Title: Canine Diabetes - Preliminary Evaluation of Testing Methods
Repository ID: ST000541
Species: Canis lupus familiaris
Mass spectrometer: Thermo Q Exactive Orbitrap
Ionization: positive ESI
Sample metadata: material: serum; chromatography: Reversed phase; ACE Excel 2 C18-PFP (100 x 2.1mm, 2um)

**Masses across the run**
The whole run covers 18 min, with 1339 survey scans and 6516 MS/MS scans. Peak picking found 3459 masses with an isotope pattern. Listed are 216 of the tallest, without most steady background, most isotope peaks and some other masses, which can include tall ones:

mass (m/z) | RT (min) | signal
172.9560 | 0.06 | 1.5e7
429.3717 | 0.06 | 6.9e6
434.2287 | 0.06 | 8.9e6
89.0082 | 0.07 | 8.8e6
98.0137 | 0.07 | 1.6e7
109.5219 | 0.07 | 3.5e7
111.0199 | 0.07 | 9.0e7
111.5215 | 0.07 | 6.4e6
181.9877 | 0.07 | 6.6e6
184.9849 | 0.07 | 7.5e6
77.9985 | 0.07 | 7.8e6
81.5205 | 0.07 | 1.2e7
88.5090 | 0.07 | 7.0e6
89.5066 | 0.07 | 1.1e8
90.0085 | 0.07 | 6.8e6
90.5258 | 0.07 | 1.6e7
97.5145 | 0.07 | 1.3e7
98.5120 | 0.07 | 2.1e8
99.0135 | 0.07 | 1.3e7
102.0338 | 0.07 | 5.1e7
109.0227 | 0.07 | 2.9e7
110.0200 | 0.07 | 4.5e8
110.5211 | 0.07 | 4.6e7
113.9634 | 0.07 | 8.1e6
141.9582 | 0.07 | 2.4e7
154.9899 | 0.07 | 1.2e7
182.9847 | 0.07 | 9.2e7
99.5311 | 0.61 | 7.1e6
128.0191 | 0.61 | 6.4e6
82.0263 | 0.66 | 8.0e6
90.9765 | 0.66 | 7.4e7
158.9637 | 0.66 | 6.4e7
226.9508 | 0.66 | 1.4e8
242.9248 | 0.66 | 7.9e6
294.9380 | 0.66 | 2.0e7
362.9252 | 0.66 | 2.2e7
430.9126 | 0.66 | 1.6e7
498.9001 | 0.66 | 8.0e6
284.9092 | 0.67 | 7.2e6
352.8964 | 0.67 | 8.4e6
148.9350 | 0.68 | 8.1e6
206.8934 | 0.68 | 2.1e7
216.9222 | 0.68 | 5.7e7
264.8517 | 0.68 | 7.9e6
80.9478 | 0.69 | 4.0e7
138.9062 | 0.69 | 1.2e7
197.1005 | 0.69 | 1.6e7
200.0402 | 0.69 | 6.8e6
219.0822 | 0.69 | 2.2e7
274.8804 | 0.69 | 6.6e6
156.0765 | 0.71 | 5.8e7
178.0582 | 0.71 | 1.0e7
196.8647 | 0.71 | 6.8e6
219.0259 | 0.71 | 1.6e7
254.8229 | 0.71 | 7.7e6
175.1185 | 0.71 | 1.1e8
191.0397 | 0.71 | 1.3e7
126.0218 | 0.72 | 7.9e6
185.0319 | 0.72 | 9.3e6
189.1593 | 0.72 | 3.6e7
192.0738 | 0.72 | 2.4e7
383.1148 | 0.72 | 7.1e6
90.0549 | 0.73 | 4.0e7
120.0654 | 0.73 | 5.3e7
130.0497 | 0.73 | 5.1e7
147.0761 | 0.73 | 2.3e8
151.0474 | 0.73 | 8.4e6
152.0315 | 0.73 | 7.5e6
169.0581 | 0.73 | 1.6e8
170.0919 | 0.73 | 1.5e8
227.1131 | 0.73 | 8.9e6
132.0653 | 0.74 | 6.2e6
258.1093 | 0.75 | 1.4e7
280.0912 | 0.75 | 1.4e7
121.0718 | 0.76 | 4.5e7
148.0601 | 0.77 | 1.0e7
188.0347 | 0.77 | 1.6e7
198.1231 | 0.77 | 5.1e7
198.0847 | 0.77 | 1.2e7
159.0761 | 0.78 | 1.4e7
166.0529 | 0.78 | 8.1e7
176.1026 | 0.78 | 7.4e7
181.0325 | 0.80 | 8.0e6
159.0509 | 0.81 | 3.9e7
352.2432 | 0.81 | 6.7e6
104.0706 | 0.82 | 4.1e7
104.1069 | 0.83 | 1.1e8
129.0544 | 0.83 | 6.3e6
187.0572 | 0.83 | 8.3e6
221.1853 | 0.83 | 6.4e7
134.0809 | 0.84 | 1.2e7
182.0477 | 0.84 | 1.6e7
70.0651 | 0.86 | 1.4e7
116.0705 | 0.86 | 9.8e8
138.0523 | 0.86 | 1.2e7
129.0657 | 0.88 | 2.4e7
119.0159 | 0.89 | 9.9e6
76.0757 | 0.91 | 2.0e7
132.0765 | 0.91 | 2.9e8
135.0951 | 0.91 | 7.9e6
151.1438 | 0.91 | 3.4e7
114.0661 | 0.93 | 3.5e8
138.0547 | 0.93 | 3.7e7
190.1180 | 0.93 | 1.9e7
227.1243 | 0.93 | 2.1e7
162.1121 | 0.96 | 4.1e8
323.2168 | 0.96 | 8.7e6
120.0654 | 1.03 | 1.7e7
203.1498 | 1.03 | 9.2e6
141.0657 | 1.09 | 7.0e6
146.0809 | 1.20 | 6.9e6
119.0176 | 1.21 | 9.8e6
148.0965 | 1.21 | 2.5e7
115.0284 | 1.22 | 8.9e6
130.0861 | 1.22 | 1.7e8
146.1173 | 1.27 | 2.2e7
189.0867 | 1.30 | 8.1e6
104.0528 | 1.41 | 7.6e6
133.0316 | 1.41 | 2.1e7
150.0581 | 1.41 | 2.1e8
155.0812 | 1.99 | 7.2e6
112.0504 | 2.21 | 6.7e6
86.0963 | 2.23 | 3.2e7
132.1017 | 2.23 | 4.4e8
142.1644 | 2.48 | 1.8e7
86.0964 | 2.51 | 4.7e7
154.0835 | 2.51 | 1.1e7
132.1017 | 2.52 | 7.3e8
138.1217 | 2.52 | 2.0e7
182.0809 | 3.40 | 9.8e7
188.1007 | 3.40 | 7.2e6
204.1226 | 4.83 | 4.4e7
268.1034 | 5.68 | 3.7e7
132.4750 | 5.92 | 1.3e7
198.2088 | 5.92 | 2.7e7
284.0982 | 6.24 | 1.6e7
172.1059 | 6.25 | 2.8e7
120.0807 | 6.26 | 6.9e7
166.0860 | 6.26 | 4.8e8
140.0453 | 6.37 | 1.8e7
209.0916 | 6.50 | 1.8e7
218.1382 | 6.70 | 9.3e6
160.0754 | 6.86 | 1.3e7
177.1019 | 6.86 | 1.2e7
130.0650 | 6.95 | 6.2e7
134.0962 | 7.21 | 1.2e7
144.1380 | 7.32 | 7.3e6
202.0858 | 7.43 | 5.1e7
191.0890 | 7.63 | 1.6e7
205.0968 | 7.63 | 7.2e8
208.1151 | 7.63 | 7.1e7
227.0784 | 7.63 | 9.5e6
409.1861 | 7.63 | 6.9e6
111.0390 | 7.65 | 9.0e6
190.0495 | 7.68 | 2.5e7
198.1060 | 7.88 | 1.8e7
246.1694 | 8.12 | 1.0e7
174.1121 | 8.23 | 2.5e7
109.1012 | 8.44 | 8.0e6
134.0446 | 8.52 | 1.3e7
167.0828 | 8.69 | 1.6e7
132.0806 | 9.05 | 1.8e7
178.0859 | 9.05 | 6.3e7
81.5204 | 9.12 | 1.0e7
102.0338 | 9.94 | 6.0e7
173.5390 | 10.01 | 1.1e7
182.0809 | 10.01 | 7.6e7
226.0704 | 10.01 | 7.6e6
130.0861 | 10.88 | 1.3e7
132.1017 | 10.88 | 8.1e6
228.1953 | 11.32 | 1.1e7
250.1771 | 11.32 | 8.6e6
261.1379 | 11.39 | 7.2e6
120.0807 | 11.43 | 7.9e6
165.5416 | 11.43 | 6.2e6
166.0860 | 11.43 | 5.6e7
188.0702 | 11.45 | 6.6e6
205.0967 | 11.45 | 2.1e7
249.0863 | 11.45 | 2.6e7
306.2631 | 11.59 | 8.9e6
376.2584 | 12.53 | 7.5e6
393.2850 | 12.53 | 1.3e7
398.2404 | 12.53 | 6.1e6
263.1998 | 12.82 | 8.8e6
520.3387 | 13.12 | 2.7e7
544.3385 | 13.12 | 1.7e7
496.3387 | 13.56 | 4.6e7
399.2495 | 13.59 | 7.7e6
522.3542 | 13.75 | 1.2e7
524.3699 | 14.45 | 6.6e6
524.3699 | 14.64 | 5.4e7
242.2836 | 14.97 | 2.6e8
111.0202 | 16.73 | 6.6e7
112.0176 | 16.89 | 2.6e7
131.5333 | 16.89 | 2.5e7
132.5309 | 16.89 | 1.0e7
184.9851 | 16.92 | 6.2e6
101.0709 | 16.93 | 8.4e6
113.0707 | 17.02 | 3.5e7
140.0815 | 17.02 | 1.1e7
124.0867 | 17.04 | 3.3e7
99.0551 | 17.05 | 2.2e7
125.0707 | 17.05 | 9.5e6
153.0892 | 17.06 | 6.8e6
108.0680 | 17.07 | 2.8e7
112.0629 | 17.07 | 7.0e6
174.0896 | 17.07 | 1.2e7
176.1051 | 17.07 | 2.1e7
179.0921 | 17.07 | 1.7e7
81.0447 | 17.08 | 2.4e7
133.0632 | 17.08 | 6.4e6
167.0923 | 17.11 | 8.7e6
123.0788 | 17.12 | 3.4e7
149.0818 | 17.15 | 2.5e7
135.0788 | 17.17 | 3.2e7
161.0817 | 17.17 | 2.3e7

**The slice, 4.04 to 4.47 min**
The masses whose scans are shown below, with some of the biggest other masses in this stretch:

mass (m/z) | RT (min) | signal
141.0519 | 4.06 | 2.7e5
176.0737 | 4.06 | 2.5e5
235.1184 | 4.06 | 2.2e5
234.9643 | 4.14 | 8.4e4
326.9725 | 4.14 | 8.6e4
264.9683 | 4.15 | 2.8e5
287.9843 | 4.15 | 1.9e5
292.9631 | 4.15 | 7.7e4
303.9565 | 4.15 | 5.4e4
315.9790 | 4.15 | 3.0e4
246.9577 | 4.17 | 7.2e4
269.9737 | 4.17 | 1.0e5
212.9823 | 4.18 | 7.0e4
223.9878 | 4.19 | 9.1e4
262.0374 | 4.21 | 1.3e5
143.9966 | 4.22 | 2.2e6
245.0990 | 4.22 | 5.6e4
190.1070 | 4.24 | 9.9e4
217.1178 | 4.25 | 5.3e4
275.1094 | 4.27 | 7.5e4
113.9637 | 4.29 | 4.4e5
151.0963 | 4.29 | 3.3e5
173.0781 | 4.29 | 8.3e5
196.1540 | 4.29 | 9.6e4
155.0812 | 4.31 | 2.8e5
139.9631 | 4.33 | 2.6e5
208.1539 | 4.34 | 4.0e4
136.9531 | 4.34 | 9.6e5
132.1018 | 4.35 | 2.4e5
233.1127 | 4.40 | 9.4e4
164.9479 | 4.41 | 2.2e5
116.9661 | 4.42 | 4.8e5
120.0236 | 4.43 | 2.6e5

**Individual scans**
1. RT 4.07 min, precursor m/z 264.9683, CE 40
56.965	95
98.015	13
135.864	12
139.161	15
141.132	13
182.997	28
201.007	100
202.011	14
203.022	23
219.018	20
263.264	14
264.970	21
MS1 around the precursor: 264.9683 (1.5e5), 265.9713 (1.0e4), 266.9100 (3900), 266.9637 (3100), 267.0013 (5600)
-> Reads as calcium adduct ion (CaC6H9O7S+). Estimated probability 0.58.

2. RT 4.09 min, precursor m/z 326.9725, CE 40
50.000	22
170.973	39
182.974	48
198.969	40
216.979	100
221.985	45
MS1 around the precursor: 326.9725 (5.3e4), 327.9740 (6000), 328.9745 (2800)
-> Reads as inorganic or metal-containing ion. Estimated probability 0.80.

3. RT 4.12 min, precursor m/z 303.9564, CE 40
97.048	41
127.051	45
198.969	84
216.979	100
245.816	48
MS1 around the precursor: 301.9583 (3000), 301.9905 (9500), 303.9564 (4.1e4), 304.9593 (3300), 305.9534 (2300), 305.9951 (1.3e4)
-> Reads as inorganic or metal-containing ion. Estimated probability 0.65.

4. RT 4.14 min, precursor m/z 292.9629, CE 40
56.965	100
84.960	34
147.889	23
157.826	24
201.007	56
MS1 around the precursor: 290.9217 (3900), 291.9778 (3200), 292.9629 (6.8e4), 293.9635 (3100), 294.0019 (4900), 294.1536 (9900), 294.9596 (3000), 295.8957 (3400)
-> Reads as inorganic or metal-containing ion. Estimated probability 0.65.

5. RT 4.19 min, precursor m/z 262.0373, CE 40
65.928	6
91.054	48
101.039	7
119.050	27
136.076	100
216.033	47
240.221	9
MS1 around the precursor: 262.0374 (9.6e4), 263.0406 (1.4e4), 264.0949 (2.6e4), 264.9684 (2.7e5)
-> [M+H]+ of C9H11NO6S, probably tyrosine O-sulfate, NC(Cc1ccc(OS(=O)(=O)O)cc1)C(=O)O. Estimated probability 0.71. Likely class: Carboxylic acids and derivatives.
Peak formulas, by exact mass: 216.033 C8H10NO4S+ (loss of CH2O2) | 136.076 C8H10NO+ tyrosine immonium | 119.050 C8H7O+ | 101.039 C8H5+ | 91.054 C7H7+ benzyl/tropylium
Structure candidates for C9H11NO6S [M+H]+, most likely first: tyrosine O-sulfate, NC(Cc1ccc(OS(=O)(=O)O)cc1)C(=O)O, p=71% | other, p=29%

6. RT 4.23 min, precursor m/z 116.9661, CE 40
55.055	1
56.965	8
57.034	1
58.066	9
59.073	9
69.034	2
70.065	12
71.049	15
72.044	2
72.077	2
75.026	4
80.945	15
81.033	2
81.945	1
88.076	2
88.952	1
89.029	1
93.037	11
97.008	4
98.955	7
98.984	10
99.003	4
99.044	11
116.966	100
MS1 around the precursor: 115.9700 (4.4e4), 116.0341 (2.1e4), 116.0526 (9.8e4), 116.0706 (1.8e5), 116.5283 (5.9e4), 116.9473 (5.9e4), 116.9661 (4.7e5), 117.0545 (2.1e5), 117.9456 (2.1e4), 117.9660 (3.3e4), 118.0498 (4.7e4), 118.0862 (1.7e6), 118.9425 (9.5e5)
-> Reads as inorganic or metal-containing ion. This scan alone may not settle the call. Estimated probability 0.78.

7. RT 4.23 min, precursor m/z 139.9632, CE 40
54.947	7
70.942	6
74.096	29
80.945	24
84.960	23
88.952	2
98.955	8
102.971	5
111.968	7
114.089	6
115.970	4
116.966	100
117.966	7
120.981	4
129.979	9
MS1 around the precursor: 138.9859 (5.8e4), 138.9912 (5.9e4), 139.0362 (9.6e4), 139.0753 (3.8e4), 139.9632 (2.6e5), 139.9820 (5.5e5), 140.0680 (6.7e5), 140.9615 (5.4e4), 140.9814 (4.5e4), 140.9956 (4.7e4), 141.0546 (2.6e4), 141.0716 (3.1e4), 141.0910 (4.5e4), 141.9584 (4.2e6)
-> Reads as inorganic or metal-containing ion. Estimated probability 0.80. The spectrum may be mixed.

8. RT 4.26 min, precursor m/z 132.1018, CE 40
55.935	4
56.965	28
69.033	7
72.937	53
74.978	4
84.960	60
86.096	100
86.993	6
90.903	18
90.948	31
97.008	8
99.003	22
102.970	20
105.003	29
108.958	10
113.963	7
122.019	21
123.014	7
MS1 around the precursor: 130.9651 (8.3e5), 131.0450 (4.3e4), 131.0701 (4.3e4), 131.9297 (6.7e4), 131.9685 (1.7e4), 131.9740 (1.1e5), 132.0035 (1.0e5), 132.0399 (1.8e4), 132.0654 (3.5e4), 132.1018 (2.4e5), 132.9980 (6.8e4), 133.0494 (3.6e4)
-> Likely formula C6H13NO2 ([M+H]+, ion C6H14NO2+). Much of the strong signal is not assigned to this ion. The spectrum may be mixed.

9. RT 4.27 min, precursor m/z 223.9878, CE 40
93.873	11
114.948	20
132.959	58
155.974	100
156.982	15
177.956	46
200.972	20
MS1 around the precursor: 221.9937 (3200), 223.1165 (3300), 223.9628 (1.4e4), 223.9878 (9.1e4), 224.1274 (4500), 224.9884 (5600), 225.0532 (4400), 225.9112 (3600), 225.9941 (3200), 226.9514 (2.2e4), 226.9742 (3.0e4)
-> Reads as inorganic or metal-containing ion. Estimated probability 0.80.

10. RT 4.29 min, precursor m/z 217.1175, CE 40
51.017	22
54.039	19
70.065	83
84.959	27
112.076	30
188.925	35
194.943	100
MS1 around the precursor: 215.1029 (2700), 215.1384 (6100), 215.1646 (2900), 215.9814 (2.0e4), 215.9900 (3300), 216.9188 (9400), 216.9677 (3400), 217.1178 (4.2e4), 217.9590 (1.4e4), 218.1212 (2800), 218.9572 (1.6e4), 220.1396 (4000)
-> Tentative composition C9H17N2O4+. Much of the strong signal is not assigned to this ion.

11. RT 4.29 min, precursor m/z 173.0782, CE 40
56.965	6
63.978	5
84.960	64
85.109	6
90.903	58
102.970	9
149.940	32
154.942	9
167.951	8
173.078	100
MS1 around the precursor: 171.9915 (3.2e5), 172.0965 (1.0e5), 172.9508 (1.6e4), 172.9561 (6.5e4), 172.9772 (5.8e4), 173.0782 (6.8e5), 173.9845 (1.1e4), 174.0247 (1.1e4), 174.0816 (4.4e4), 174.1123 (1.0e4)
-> The ion is C6H14NaO4+. This ion alone may not settle the call. Much of the strong signal is not assigned to this ion.

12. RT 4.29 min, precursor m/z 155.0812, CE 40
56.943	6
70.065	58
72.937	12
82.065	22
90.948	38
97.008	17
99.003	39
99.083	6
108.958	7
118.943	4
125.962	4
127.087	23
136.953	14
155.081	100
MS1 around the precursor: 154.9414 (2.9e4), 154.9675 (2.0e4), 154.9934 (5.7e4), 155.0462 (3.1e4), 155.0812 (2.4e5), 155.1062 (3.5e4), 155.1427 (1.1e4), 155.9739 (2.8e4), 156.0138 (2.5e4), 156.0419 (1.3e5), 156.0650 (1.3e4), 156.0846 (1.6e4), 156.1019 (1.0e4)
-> Tentatively Cyclo-prolylglycine, O=C1NCC(=O)N2CCCC12 or a related isomer (C7H10N2O2, [M+H]+).

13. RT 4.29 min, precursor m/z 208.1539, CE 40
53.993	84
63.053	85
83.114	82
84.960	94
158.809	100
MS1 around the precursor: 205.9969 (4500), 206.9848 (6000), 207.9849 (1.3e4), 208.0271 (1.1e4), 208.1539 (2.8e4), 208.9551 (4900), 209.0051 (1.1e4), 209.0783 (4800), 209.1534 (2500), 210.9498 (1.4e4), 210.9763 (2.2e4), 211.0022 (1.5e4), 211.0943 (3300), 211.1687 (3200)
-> Tentative composition C9H22NO4+. This scan alone may not settle the call. Much of the strong signal is not assigned to this ion.

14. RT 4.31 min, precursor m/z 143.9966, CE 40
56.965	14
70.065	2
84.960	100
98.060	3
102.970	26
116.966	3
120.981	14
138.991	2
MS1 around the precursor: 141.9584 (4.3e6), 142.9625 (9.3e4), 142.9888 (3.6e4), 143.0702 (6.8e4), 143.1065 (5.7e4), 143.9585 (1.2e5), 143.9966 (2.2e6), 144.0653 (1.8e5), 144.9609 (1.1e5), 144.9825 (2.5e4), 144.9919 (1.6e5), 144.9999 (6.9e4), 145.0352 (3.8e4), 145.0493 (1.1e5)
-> Reads as calcium adduct ion (CaC4H5N2Na+). Estimated probability 0.80.

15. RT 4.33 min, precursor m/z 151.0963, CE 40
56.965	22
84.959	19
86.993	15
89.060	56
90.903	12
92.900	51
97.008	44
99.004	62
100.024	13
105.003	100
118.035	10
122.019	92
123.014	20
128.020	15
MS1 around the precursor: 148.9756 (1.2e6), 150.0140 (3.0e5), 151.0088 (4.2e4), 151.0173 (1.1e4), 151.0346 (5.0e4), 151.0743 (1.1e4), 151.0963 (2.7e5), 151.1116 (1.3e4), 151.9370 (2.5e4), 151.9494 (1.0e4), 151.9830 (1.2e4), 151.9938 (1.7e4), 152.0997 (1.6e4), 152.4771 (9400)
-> The ion is C6H15O4+. Much of the strong signal is not assigned to this ion.

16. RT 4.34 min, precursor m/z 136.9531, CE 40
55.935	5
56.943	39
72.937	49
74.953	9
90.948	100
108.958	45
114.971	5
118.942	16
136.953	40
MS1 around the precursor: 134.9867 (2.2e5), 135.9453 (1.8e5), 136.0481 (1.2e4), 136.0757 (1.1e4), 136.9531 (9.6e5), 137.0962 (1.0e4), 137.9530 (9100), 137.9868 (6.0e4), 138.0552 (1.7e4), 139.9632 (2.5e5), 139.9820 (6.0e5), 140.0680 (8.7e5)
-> Reads as inorganic or metal-containing ion. Estimated probability 0.80.

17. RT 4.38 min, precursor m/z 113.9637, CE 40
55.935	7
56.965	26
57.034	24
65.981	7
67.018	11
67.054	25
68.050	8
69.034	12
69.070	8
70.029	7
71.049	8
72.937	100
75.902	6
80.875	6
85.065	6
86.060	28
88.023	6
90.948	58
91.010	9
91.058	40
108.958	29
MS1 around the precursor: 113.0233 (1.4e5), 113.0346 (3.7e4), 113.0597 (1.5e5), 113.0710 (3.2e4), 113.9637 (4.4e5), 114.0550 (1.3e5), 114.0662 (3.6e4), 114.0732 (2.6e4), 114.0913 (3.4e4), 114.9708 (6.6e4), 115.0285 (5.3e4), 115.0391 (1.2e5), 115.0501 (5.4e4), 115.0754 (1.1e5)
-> Formula: undetermined. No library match.

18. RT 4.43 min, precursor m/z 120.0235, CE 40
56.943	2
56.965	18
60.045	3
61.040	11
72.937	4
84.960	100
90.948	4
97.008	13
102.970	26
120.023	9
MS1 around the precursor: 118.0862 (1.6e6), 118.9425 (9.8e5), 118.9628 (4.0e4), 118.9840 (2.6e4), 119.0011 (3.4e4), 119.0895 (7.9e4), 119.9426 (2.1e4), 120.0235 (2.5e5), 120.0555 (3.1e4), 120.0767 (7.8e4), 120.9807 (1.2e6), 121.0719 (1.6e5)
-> Reads as inorganic or metal-containing ion. Estimated probability 0.80.

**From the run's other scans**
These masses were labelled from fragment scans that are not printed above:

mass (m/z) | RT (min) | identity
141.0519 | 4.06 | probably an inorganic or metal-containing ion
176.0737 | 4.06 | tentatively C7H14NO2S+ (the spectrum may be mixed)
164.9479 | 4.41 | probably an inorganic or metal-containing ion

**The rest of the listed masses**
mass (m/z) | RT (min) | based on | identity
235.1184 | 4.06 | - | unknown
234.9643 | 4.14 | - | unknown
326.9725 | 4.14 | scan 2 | probably an inorganic or metal-containing ion
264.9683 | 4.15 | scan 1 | probably a calcium adduct ion
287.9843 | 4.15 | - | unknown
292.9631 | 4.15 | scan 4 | probably an inorganic or metal-containing ion
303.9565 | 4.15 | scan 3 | probably an inorganic or metal-containing ion
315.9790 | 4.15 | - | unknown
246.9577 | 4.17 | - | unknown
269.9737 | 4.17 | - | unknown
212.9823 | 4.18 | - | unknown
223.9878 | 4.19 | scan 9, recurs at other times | probably an inorganic or metal-containing ion (perhaps background, or a peak's tail)
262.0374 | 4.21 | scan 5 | likely tyrosine O-sulfate, C9H11NO6S [M+H]+
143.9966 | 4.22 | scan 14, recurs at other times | probably a calcium adduct ion (perhaps background, or a peak's tail)
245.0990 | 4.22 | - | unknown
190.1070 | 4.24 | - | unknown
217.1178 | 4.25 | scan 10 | tentatively C9H17N2O4+ (the spectrum may be mixed)
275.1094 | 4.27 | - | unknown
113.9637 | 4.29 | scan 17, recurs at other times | unknown (perhaps background, or a peak's tail)
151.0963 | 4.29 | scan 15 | probably C6H15O4+ (the spectrum may be mixed)
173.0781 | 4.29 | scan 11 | probably C6H14NaO4+ (the spectrum may be mixed)
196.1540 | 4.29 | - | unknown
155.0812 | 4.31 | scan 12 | tentatively Cyclo-prolylglycine or an isomer, C7H10N2O2 [M+H]+
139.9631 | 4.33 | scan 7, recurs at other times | probably an inorganic or metal-containing ion (perhaps background, or a peak's tail)
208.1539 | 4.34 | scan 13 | tentatively C9H22NO4+ (the spectrum may be mixed)
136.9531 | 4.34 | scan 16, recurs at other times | probably an inorganic or metal-containing ion (perhaps background, or a peak's tail)
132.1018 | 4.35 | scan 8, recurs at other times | probably C6H13NO2 [M+H]+ (the spectrum may be mixed) (perhaps background, or a peak's tail)
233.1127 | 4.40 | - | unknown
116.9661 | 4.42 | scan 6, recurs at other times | probably an inorganic or metal-containing ion (perhaps background, or a peak's tail)
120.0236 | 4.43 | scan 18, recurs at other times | probably an inorganic or metal-containing ion (perhaps background, or a peak's tail)